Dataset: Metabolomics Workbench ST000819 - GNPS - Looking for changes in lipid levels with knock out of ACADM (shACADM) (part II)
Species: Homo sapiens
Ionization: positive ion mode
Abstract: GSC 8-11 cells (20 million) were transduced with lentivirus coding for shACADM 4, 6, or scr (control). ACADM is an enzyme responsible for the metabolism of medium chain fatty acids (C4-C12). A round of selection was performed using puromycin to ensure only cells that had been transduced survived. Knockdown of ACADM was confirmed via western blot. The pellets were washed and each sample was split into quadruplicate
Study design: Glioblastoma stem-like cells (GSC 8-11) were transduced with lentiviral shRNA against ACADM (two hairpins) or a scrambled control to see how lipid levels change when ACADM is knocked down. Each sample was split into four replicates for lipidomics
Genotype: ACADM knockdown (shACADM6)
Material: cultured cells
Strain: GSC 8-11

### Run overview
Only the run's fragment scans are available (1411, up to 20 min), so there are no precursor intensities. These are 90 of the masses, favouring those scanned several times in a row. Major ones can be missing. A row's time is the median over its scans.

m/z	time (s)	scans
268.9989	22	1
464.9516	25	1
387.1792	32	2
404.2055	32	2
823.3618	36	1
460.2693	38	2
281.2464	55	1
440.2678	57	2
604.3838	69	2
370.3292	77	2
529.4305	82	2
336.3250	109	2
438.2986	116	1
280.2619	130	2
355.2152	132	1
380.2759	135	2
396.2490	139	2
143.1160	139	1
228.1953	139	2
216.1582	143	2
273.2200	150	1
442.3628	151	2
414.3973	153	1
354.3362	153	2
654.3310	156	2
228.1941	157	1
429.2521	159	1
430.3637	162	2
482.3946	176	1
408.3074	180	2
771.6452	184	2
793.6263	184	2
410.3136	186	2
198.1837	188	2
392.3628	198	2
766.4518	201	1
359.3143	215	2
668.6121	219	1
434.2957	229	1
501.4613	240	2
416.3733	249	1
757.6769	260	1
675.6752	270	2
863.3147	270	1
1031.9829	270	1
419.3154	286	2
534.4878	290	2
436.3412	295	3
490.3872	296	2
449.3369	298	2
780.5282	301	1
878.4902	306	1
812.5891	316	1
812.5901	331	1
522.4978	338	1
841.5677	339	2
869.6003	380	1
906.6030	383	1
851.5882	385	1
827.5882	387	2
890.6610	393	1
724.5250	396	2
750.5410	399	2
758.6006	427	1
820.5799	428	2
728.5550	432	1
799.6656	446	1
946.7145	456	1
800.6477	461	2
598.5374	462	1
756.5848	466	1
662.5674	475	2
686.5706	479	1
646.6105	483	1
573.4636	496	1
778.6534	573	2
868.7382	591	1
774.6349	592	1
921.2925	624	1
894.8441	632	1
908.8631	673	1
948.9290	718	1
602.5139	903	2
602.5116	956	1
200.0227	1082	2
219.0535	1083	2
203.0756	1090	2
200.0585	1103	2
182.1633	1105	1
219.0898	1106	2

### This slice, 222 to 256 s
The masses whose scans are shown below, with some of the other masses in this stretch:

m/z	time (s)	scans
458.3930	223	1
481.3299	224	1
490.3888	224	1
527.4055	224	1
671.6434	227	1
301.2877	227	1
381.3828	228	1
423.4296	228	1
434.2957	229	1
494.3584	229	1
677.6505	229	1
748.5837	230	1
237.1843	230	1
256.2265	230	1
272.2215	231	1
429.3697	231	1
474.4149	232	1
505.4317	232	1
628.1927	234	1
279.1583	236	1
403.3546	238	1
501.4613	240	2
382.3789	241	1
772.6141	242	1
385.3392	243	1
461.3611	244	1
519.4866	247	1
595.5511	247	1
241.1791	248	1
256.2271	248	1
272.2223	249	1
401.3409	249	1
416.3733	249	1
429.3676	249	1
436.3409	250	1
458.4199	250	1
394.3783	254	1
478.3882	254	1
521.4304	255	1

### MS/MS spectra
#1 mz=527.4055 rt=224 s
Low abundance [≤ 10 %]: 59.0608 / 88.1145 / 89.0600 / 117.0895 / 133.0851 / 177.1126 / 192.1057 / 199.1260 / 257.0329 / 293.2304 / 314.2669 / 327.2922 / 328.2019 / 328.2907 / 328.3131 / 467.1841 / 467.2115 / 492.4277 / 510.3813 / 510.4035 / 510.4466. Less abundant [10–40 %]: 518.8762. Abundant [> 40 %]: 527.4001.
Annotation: Losses from the precursor: NH3 to 510.3813. Fragments with one fitting formula: 89.0600 C4H9O2+.

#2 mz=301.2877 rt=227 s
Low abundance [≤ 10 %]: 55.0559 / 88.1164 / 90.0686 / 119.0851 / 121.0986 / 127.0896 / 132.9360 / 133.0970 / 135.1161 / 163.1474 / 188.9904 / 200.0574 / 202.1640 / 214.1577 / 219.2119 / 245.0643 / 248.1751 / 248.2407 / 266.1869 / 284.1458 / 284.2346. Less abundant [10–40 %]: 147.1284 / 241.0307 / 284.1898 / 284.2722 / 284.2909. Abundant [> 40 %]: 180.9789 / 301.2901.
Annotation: Fragments with one fitting formula: 163.1474 C12H19+, 135.1161 C10H15+, 119.0851 C9H11+.

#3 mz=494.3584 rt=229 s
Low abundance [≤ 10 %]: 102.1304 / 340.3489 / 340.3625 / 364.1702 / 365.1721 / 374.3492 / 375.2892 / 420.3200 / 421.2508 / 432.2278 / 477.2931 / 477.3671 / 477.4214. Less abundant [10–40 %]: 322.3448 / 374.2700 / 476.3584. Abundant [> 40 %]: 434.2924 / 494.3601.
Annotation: Ion formula probably C25H53NO6P+. This spectrum alone may not be enough to confirm it.

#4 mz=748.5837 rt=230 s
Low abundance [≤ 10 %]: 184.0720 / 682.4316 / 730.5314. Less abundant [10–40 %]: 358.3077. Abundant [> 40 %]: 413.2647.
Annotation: Ranked ion formulas (unconfirmed): C41H83NO8P+ 0.55. The first would be C41H82NO8P as [M+H]+. If C41H83NO8P+: assigned ions: 413.2647 C19H42O7P+, 184.0720 C5H15NO4P+.

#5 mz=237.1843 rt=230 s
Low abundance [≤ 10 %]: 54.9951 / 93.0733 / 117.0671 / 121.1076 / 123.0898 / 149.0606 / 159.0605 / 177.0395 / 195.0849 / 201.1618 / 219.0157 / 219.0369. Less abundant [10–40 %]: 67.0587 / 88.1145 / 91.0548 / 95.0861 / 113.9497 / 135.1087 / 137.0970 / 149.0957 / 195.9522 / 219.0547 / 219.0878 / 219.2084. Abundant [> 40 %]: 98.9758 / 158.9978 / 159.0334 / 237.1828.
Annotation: Ion formula probably C15H25O2+. Much of the strong signal is not assigned to this ion.

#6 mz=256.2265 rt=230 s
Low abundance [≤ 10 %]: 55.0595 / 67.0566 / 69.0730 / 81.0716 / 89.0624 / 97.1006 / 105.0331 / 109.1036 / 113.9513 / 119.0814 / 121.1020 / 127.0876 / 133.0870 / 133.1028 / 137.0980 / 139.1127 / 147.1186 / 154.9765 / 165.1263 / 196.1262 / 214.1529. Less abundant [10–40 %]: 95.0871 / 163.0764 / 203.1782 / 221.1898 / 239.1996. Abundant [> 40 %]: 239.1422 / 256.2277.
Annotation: Ion formula probably C15H30NO2+.

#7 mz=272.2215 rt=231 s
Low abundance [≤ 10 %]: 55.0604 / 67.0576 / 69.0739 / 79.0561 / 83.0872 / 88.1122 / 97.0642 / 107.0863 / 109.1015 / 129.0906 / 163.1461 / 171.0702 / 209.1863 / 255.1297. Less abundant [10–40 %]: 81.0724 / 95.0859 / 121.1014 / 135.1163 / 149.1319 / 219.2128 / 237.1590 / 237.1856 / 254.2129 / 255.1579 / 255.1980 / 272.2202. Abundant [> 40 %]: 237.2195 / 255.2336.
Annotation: Ion formula probably C15H30NO3+. Much of the strong signal is not assigned to this ion.

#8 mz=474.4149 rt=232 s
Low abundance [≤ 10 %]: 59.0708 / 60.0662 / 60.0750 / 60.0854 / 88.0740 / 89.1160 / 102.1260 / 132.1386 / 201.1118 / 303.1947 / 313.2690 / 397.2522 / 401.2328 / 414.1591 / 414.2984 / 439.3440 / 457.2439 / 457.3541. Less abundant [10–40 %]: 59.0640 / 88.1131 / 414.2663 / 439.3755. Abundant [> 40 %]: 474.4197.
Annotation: Fragments with one fitting formula: 132.1386 C7H18NO+, 88.1131 C5H14N+.

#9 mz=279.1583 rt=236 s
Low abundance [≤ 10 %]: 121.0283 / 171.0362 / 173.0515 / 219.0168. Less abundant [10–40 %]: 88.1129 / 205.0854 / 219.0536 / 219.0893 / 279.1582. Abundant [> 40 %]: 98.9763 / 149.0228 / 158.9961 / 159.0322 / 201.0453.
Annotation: Likely calcium adduct ion: CaC10H27N2O4+.

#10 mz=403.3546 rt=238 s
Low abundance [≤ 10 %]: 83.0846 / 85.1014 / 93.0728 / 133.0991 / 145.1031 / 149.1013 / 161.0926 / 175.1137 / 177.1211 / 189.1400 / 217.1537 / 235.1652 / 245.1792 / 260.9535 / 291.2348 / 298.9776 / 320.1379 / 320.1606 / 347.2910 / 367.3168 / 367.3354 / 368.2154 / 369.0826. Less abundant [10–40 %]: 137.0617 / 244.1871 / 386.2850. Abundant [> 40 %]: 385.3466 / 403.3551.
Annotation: Ion formula probably C27H47O2+.

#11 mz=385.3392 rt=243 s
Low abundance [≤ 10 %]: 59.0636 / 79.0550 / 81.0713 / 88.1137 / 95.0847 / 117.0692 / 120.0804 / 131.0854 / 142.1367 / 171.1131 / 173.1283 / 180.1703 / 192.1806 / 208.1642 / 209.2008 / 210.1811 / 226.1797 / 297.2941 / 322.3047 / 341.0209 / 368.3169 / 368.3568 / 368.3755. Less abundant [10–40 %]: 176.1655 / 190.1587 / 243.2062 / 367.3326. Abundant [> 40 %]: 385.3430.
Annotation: Ranked ion formulas (unconfirmed): C22H45N2O3+ 0.11. Fragments with one fitting formula: 131.0854 C10H11+, 120.0804 C8H10N+, 117.0692 C9H9+, 79.0550 C6H7+.

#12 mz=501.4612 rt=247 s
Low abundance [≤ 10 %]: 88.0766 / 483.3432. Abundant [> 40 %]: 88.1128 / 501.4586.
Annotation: Ranked ion formulas (unconfirmed): C29H61N2O4+ 0.20. Fragments with one fitting formula: 88.1128 C5H14N+, 88.0766 C4H10NO+.

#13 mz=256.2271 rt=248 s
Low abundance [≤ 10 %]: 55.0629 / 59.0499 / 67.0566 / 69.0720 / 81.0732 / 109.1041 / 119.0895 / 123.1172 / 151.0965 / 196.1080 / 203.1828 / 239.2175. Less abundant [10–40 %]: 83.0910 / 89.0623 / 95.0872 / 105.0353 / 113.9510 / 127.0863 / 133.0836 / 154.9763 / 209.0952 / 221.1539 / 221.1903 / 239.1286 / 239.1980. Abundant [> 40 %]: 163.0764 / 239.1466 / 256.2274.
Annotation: Ion formula probably C15H30NO2+. This spectrum alone may not be enough to confirm it. Much of the strong signal is not assigned to this ion.

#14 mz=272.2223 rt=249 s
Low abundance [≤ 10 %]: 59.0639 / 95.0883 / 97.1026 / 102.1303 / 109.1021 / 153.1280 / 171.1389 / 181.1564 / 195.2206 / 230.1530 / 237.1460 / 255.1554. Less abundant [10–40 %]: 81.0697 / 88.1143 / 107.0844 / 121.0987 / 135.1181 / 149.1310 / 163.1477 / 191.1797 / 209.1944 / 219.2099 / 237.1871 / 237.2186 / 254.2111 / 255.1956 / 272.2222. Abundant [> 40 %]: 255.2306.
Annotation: Ion formula probably C15H30NO3+. This ion alone may not settle the call.

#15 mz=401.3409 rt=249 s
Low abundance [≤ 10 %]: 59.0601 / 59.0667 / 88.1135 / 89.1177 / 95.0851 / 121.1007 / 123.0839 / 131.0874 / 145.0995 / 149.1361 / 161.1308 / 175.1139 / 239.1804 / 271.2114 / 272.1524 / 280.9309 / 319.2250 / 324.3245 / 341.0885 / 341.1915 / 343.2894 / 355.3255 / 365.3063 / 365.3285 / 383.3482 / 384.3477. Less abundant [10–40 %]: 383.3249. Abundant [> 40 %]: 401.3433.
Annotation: Ion formula probably C27H45O2+.

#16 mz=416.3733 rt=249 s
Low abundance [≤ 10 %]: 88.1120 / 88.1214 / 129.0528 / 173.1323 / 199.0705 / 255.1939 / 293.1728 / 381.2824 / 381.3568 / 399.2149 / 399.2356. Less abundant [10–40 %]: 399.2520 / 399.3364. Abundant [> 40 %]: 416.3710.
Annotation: Fragments with one fitting formula: 173.1323 C13H17+, 88.1120 C5H14N+.

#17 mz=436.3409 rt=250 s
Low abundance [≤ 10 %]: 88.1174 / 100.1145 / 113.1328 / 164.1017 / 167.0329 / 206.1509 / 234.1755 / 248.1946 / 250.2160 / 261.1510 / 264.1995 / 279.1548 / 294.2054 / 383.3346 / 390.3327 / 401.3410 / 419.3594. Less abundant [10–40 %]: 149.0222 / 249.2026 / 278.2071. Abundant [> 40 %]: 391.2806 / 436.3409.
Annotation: C26H46NO4+; most likely C26H42O4 as [M+NH4]+. No structure assigned. Class: Benzene and substituted derivatives. This scan alone may not settle the call.
Assigned peaks: 436.3409 C26H46NO4+ precursor; 391.2806 C24H39O4+ (loss of C2H7N); 294.2054 C17H28NO3+; 250.2160 C16H28NO+; 167.0329 C8H7O4+; 149.0222 C8H5O3+; 113.1328 C8H17+

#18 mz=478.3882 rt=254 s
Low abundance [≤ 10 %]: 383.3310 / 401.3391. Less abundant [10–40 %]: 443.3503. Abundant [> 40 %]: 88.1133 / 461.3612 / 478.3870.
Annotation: Ion formula probably C29H52NO4+.

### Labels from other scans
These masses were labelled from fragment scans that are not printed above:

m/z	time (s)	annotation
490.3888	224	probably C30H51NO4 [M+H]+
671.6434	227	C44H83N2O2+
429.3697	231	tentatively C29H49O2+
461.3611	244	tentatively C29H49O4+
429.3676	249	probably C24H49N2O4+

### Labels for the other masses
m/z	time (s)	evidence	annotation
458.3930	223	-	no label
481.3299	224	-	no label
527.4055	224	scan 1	no label
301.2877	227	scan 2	no label
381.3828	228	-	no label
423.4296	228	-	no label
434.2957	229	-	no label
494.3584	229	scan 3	tentatively C25H53NO6P+
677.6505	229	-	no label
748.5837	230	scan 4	no label
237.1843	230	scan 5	tentatively C15H25O2+ (the spectrum may be mixed)
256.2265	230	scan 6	tentatively C15H30NO2+
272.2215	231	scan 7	tentatively C15H30NO3+ (the spectrum may be mixed)
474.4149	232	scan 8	no label
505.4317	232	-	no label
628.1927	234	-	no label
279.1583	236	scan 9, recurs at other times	probably a calcium adduct ion (perhaps background, or a peak's tail)
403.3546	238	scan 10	tentatively C27H47O2+
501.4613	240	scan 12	no label
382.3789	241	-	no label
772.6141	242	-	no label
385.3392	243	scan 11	no label
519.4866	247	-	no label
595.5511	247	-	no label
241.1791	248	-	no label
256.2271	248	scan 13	tentatively C15H30NO2+ (the spectrum may be mixed)
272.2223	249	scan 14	tentatively C15H30NO3+
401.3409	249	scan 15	tentatively C27H45O2+
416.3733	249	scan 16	no label
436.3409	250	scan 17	probably C26H42O4 [M+NH4]+
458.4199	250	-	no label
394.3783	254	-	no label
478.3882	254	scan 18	tentatively C29H52NO4+
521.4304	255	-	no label